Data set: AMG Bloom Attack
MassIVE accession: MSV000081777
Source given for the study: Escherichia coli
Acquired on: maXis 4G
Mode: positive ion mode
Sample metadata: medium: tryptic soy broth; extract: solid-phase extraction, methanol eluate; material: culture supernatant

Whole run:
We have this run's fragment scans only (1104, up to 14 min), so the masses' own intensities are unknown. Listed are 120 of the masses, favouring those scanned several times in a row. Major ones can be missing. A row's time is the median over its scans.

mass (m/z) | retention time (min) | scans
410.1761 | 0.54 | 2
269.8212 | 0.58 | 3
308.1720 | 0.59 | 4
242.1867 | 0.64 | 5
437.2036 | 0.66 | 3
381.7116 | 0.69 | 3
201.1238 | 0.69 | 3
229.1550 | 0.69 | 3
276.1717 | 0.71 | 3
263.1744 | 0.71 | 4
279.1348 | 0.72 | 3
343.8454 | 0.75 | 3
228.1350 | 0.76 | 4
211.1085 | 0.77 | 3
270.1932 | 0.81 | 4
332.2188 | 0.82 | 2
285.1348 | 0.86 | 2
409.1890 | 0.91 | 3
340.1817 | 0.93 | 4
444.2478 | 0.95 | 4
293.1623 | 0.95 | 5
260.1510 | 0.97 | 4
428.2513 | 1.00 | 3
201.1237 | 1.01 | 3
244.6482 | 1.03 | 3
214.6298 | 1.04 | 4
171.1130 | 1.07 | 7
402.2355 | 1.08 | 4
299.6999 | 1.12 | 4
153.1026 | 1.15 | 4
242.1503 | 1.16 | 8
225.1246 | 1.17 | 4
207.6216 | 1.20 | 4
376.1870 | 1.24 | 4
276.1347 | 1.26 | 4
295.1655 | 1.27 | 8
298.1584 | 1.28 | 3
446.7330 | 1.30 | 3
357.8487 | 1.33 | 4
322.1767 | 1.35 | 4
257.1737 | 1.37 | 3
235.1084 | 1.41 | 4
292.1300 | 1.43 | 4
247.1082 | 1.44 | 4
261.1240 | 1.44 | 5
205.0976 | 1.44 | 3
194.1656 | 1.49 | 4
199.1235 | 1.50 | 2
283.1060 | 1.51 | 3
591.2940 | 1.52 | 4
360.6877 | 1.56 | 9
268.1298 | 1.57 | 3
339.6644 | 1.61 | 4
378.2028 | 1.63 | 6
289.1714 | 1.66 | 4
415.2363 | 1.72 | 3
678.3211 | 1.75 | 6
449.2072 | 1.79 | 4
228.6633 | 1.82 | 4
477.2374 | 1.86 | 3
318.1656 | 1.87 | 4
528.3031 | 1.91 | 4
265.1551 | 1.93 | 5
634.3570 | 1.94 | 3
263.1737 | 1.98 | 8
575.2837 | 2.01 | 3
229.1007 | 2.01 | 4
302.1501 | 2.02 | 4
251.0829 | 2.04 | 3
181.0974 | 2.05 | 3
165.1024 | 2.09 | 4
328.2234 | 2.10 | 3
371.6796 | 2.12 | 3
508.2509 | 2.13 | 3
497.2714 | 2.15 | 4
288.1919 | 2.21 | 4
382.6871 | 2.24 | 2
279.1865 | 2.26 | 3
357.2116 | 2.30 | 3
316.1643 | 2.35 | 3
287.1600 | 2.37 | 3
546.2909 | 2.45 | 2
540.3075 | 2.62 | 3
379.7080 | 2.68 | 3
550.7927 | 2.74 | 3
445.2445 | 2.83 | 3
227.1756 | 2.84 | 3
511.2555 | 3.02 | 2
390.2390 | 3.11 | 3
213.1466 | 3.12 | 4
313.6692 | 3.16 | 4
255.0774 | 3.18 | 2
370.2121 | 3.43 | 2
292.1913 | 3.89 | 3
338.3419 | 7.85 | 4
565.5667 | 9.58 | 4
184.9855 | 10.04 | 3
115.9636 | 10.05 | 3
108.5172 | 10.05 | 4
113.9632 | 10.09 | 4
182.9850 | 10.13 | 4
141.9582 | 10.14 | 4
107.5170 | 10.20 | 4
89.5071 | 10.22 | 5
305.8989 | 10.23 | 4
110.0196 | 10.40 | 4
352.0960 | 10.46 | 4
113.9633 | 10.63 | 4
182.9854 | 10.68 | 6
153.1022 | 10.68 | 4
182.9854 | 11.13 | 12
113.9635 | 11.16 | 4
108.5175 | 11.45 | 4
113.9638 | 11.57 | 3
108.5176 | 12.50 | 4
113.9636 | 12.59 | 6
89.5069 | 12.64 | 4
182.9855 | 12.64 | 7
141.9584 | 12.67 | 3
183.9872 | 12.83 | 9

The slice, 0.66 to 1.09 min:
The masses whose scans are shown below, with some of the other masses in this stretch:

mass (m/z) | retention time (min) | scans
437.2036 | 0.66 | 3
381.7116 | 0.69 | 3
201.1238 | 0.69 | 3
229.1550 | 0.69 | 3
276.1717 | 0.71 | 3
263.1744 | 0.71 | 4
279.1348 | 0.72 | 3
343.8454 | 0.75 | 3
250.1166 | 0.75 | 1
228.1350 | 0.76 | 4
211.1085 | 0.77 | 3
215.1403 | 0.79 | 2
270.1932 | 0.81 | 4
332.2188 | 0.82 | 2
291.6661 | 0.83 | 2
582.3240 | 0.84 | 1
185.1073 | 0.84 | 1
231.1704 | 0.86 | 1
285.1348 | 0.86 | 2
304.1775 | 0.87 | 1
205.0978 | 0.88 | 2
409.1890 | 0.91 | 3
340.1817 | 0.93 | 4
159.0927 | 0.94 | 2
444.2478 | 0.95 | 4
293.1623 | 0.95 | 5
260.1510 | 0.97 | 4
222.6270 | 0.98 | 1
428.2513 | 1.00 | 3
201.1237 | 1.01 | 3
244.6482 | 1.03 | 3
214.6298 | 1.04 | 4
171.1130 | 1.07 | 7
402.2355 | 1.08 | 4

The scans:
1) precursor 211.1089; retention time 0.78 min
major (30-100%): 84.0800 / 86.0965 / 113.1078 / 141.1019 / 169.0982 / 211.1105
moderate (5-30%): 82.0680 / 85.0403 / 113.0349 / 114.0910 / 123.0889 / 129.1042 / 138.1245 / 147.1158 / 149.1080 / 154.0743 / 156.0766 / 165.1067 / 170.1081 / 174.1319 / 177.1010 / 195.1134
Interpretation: Tentative composition C10H15N2O3+. Possibly formed in the source. Estimated probability 0.60.
Annotated peaks:
169.0982: C8H13N2O2+ loss of C2H2O
149.1080: C9H13N2+ loss of CH2O3
141.1019: C7H13N2O+ loss of C3H2O2
114.0910: C6H12NO+ loss of C4H3NO2
113.1078: C6H13N2+ loss of C4H2O3
113.0349: C4H5N2O2+ loss of C6H10O
86.0965: C5H12N+ loss of C5H3NO3
85.0403: C3H5N2O+ loss of C7H10O2
84.0800: C5H10N+ loss of C5H5NO3

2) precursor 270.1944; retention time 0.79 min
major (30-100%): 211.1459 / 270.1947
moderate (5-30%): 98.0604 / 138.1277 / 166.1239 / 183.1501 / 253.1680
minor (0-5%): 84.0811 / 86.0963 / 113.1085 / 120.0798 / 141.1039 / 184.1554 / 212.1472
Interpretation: Ion C12H24N5O2+, likely [M+H]+ of C12H23N5O2; structure open.

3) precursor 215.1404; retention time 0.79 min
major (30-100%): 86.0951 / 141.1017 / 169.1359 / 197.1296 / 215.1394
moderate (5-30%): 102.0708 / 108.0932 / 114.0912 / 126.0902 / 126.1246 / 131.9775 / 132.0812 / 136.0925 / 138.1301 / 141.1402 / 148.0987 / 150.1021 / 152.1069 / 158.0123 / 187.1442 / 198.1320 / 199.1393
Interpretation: Ion C10H19N2O3+, likely [M+H]+ of C10H18N2O3; structure open. This scan alone may not settle the call. Estimated probability 0.91.
Annotated peaks:
215.1394: precursor
197.1296: C10H17N2O2+ loss of H2O
187.1442: C9H19N2O2+ loss of CO
152.1069: C9H14NO+ loss of CH5NO2
141.1017: C7H13N2O+ loss of C3H6O2
132.0812: C9H10N+
126.0902: C7H12NO+ loss of C3H7NO2
114.0912: C6H12NO+ loss of C4H7NO2
86.0951: C5H12N+ loss of C5H7NO3
Ranked candidates for C10H18N2O3 [M+H]+:
CC(C)CC1NC(=O)C(C(C)O)NC1=O, p=0.19
3-butan-2-yl-6-(1-hydroxyethyl)piperazine-2,5-dione, CCC(C)C1NC(=O)C(C(C)O)NC1=O (in silico), p=0.04
CC(C)CC1NCN(C(C)C(=O)O)C1=O, p=0.03
none of these, p=0.74

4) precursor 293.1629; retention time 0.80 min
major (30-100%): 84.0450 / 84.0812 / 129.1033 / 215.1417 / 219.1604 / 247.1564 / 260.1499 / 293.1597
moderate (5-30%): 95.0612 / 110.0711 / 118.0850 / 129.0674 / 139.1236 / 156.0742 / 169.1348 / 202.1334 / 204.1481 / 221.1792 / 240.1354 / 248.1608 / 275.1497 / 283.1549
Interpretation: Tentative composition C14H21N4O3+. Estimated probability 0.82. Class: Carboxylic acids and derivatives.
Annotated peaks:
293.1597: precursor
275.1497: C14H19N4O2+ loss of H2O
247.1564: C13H19N4O+ loss of CH2O2
240.1354: C11H18N3O3+ loss of C3H3N
219.1604: C12H19N4+ loss of C2H2O3
204.1481: C12H18N3+ loss of C2H3NO3
202.1334: C12H16N3+ loss of C2H5NO3
169.1348: C9H17N2O+ loss of C5H4N2O2
139.1236: C8H15N2+ loss of C6H6N2O3
129.1033: C6H13N2O+ loss of C8H8N2O2
118.0850: C5H12NO2+ loss of C9H9N3O
110.0711: C5H8N3+ loss of C9H13NO3
95.0612: C5H7N2+ loss of C9H14N2O3
84.0812: C5H10N+
84.0450: C4H6NO+

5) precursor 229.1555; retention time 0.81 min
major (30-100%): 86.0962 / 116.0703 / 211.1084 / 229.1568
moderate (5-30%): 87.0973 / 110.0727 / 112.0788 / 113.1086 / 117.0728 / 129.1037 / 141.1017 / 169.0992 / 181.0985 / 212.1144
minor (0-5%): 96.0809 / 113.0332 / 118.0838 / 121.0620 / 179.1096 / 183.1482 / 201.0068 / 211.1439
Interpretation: By mass alone: 116.0703 C5H10NO2+, 113.1086 C6H13N2+, 113.0332 C4H5N2O2+, 86.0962 C5H12N+.

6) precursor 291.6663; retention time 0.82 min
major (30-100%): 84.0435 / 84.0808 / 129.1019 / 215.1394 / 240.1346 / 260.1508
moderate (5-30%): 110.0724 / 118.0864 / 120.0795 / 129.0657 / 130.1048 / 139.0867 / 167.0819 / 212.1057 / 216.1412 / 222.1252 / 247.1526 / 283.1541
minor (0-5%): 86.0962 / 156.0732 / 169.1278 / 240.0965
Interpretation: By mass alone: 84.0808 C5H10N+.

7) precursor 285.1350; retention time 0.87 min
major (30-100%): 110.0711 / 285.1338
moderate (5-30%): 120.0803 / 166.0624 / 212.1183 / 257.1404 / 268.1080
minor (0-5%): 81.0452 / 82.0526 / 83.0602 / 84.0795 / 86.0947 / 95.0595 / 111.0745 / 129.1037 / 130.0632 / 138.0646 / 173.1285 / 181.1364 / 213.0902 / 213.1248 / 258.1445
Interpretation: Tentatively CYCLO(-HIS-PHE), O=C1NC(Cc2cnc[nH]2)C(=O)NC1Cc1ccccc1 or a related isomer (C15H16N4O2, [M+H]+). Estimated probability 0.68. Class: Carboxylic acids and derivatives.
Annotated peaks:
285.1338: precursor
268.1080: C15H14N3O2+ loss of NH3
257.1404: C14H17N4O+ loss of CO
212.1183: C13H14N3+ loss of C2H3NO2
166.0624: C7H8N3O2+ loss of C8H9N
138.0646: C6H8N3O+ loss of C9H9NO
130.0632: C9H8N+ loss of C6H9N3O2
120.0803: C8H10N+ loss of C7H7N3O2
110.0711: C5H8N3+ loss of C10H9NO2
95.0595: C5H7N2+ loss of C10H10N2O2
86.0947: C5H12N+ loss of C10H5N3O2
84.0795: C5H10N+
83.0602: C4H7N2+
81.0452: C4H5N2+

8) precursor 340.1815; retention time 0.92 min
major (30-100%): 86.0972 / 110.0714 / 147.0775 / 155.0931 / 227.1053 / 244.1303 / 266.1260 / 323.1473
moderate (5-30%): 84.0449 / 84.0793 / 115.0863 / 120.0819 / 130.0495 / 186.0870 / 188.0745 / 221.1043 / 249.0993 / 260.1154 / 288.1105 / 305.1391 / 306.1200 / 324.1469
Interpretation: By mass alone: 115.0863 C5H11N2O+, 86.0972 C5H12N+, 84.0793 C5H10N+, 84.0449 C4H6NO+.

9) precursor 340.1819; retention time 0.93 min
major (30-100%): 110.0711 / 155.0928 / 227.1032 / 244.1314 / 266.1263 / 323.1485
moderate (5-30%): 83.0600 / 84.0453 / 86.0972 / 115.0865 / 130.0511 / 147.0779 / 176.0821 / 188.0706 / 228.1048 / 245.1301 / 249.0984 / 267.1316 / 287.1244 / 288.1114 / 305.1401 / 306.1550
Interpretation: By mass alone: 115.0865 C5H11N2O+, 86.0972 C5H12N+, 84.0453 C4H6NO+.

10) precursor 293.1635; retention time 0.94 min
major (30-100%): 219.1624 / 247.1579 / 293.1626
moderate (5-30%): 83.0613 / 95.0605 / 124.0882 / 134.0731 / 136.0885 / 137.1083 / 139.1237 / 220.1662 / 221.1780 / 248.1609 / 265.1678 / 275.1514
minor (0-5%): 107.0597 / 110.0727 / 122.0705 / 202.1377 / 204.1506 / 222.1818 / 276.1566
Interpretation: Ion formula C14H21N4O3+; adduct and structure open.

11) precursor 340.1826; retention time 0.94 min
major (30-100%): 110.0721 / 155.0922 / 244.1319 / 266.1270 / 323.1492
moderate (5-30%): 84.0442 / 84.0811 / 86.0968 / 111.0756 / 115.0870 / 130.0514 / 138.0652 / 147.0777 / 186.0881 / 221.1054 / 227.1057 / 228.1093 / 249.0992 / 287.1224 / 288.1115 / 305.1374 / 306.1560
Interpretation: By mass alone: 115.0870 C5H11N2O+, 86.0968 C5H12N+, 84.0811 C5H10N+.

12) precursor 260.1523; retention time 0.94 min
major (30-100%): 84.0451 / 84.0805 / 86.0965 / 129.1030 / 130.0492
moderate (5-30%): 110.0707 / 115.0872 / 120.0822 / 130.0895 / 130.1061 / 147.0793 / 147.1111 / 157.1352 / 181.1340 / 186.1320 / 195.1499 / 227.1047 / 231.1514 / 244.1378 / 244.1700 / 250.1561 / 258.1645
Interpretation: Tentative composition C13H18N5O+. The call may need more than this one scan. Estimated probability 0.76.
Annotated peaks:
147.0793: C10H11O+ loss of C3H7N5
129.1030: C6H13N2O+ loss of C7H5N3
115.0872: C5H11N2O+ loss of C8H7N3
110.0707: C5H8N3+ loss of C8H10N2O
86.0965: C5H12N+ loss of C8H6N4O
84.0805: C5H10N+ loss of C8H8N4O
84.0451: C4H6NO+ loss of C9H12N4
Ranked candidates for C13H17N5O [M+H]+:
1,N6-Hydroxy-epoxyoctenal-adenine, CCCCCC(O)c1cnc2c3[nH]cnc3ncn12, p=0.50
none of these, p=0.50

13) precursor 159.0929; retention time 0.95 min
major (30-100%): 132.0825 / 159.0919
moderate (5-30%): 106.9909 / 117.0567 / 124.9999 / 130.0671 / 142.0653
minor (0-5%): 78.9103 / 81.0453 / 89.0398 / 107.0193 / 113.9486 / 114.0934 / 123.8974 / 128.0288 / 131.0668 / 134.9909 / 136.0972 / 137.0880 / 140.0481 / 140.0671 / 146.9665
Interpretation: Ion C10H11N2+, likely [M+H]+ of C10H10N2; structure open.

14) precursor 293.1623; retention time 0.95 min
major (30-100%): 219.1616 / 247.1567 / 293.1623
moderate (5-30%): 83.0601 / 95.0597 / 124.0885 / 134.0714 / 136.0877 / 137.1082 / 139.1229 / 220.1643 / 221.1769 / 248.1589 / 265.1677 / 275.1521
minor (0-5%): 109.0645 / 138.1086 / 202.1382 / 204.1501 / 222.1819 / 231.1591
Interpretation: Ion formula C14H21N4O3+; adduct and structure open. Estimated probability 0.99. Class: Carboxylic acids and derivatives.
Annotated peaks:
293.1623: precursor
275.1521: C14H19N4O2+ loss of H2O
265.1677: C13H21N4O2+ loss of CO
247.1567: C13H19N4O+ loss of CH2O2
221.1769: C12H21N4+ loss of C2O3
204.1501: C12H18N3+ loss of C2H3NO3
139.1229: C8H15N2+ loss of C6H6N2O3
137.1082: C8H13N2+ loss of C6H8N2O3
134.0714: C7H8N3+ loss of C7H13NO3
95.0597: C5H7N2+ loss of C9H14N2O3
83.0601: C4H7N2+
Ranked candidates for C14H20N4O3 [M+H]+:
CC(C)CC1NC=CN(C(Cc2cnc[nH]2)C(=O)O)C1=O (in silico), p=0.10
none of these, p=0.90

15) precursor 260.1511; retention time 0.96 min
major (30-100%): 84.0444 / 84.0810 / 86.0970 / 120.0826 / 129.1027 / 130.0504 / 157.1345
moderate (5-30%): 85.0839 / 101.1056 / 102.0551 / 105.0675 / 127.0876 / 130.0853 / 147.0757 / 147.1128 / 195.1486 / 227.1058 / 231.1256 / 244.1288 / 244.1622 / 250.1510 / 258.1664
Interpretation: Tentative composition C13H18N5O+. The call may need more than this one scan. Estimated probability 0.75.
Annotated peaks:
231.1256: C12H15N4O+ loss of CH3N
129.1027: C6H13N2O+ loss of C7H5N3
127.0876: C6H11N2O+ loss of C7H7N3
101.1056: C5H13N2+ loss of C8H5N3O
86.0970: C5H12N+ loss of C8H6N4O
84.0810: C5H10N+ loss of C8H8N4O
84.0444: C4H6NO+ loss of C9H12N4
Ranked candidates for C13H17N5O [M+H]+:
1,N6-Hydroxy-epoxyoctenal-adenine, CCCCCC(O)c1cnc2c3[nH]cnc3ncn12, p=0.50
none of these, p=0.50

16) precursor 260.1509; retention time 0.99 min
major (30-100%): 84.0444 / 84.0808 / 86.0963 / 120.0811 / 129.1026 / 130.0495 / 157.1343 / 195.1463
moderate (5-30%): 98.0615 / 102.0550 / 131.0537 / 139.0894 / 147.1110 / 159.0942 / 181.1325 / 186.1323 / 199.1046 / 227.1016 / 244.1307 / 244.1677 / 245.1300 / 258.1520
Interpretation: Tentative composition C12H22NO5+. The call may need more than this one scan. Estimated probability 0.70.
Annotated peaks:
130.0495: C5H8NO3+ loss of C7H14O2
120.0811: C8H10N+
102.0550: C4H8NO2+ loss of C8H14O3
98.0615: C5H8NO+ loss of C7H14O4
86.0963: C5H12N+ loss of C7H10O5
84.0808: C5H10N+ loss of C7H12O5
84.0444: C4H6NO+ loss of C8H16O4

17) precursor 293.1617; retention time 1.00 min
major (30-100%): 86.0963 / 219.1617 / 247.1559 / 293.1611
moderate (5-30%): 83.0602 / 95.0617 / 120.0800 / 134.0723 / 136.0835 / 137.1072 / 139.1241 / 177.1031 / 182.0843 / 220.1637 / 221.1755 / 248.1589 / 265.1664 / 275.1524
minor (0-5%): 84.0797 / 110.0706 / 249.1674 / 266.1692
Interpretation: Ion formula C14H21N4O3+; adduct and structure open. Estimated probability 0.99. Class: Carboxylic acids and derivatives.
Annotated peaks:
293.1611: precursor
275.1524: C14H19N4O2+ loss of H2O
265.1664: C13H21N4O2+ loss of CO
247.1559: C13H19N4O+ loss of CH2O2
221.1755: C12H21N4+ loss of C2O3
177.1031: C10H13N2O+ loss of C4H8N2O2
139.1241: C8H15N2+ loss of C6H6N2O3
137.1072: C8H13N2+ loss of C6H8N2O3
120.0800: C8H10N+ loss of C6H11N3O3
110.0706: C5H8N3+ loss of C9H13NO3
95.0617: C5H7N2+ loss of C9H14N2O3
86.0963: C5H12N+
84.0797: C5H10N+
83.0602: C4H7N2+
Ranked candidates for C14H20N4O3 [M+H]+:
CC(C)CC1NC=CN(C(Cc2cnc[nH]2)C(=O)O)C1=O (in silico), p=0.10
none of these, p=0.90

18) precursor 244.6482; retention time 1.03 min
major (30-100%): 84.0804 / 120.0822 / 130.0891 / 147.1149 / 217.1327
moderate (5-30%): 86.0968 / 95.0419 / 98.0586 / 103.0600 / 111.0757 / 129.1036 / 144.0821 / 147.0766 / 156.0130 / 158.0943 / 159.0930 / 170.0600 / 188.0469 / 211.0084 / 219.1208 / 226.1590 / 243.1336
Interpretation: No confident match or formula.

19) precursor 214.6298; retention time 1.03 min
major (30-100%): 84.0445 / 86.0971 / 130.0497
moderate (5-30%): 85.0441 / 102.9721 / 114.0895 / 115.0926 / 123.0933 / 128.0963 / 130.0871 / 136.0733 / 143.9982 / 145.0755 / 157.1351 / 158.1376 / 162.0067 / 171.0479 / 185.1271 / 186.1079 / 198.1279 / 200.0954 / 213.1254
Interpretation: Unknown.

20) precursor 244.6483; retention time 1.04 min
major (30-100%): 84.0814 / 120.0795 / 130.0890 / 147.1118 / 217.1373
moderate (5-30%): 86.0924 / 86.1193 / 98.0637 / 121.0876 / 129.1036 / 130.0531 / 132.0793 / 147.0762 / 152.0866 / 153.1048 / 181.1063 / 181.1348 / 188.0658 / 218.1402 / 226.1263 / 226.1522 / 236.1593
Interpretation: Not annotated.

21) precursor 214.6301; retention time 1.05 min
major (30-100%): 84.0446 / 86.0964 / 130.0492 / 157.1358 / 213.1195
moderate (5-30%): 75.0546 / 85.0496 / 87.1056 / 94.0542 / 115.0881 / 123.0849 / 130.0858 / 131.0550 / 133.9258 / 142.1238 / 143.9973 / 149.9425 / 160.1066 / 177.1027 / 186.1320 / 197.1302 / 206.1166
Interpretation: No annotation.

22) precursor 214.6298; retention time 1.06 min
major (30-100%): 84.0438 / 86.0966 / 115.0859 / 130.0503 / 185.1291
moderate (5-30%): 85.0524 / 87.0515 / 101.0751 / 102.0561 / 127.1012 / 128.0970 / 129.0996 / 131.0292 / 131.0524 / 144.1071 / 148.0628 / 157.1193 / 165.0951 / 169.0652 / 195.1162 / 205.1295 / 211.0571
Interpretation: Unknown.

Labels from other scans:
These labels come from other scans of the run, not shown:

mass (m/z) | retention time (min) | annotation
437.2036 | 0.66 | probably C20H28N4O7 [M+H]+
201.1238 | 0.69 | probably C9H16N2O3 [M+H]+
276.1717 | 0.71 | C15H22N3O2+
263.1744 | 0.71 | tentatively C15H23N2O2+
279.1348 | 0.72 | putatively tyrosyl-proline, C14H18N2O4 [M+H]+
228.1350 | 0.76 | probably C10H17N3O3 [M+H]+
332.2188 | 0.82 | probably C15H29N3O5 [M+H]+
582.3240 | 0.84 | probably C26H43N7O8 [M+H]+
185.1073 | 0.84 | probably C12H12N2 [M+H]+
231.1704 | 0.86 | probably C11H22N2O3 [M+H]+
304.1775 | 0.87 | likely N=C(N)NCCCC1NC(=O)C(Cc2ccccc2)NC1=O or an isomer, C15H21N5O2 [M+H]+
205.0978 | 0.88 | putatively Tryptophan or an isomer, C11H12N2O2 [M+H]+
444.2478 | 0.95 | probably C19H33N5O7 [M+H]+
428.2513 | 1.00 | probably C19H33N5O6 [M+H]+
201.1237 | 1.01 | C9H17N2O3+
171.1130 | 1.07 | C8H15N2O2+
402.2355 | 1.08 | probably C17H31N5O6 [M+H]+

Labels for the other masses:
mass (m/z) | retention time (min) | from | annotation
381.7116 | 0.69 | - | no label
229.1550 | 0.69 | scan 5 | no label
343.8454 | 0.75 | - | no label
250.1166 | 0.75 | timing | probably [M+Na]+ of the molecule that gives 228.1350 (C10H17N3O3)
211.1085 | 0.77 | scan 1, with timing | probably [M+H-NH3]+ of the molecule that gives 228.1350 (C10H17N3O3)
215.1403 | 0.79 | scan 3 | probably C10H18N2O3 [M+H]+
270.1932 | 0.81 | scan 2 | probably C12H23N5O2 [M+H]+
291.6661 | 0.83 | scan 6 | no label
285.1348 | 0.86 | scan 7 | tentatively CYCLO(-HIS-PHE) or an isomer, C15H16N4O2 [M+H]+
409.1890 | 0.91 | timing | probably [2M+H]+ of the molecule that gives 205.0978 (putatively Tryptophan or an isomer)
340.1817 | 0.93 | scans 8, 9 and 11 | no label
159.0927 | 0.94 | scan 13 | probably C10H10N2 [M+H]+
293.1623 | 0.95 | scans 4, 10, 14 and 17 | tentatively C14H21N4O3+
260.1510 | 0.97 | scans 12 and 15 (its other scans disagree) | tentatively C13H18N5O+
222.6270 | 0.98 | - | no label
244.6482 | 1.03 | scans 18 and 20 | no label
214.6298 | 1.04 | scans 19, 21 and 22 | no label

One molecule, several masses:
- At 0.76 min, 3 masses probably come from one molecule, C10H17N3O3: 228.1350 [M+H]+, 250.1166 [M+Na]+ and 211.1085 [M+H-NH3]+.
- At 0.88 min, 2 masses probably come from one molecule, putatively Tryptophan or an isomer (C11H12N2O2): 205.0978 [M+H]+ and 409.1890 [2M+H]+.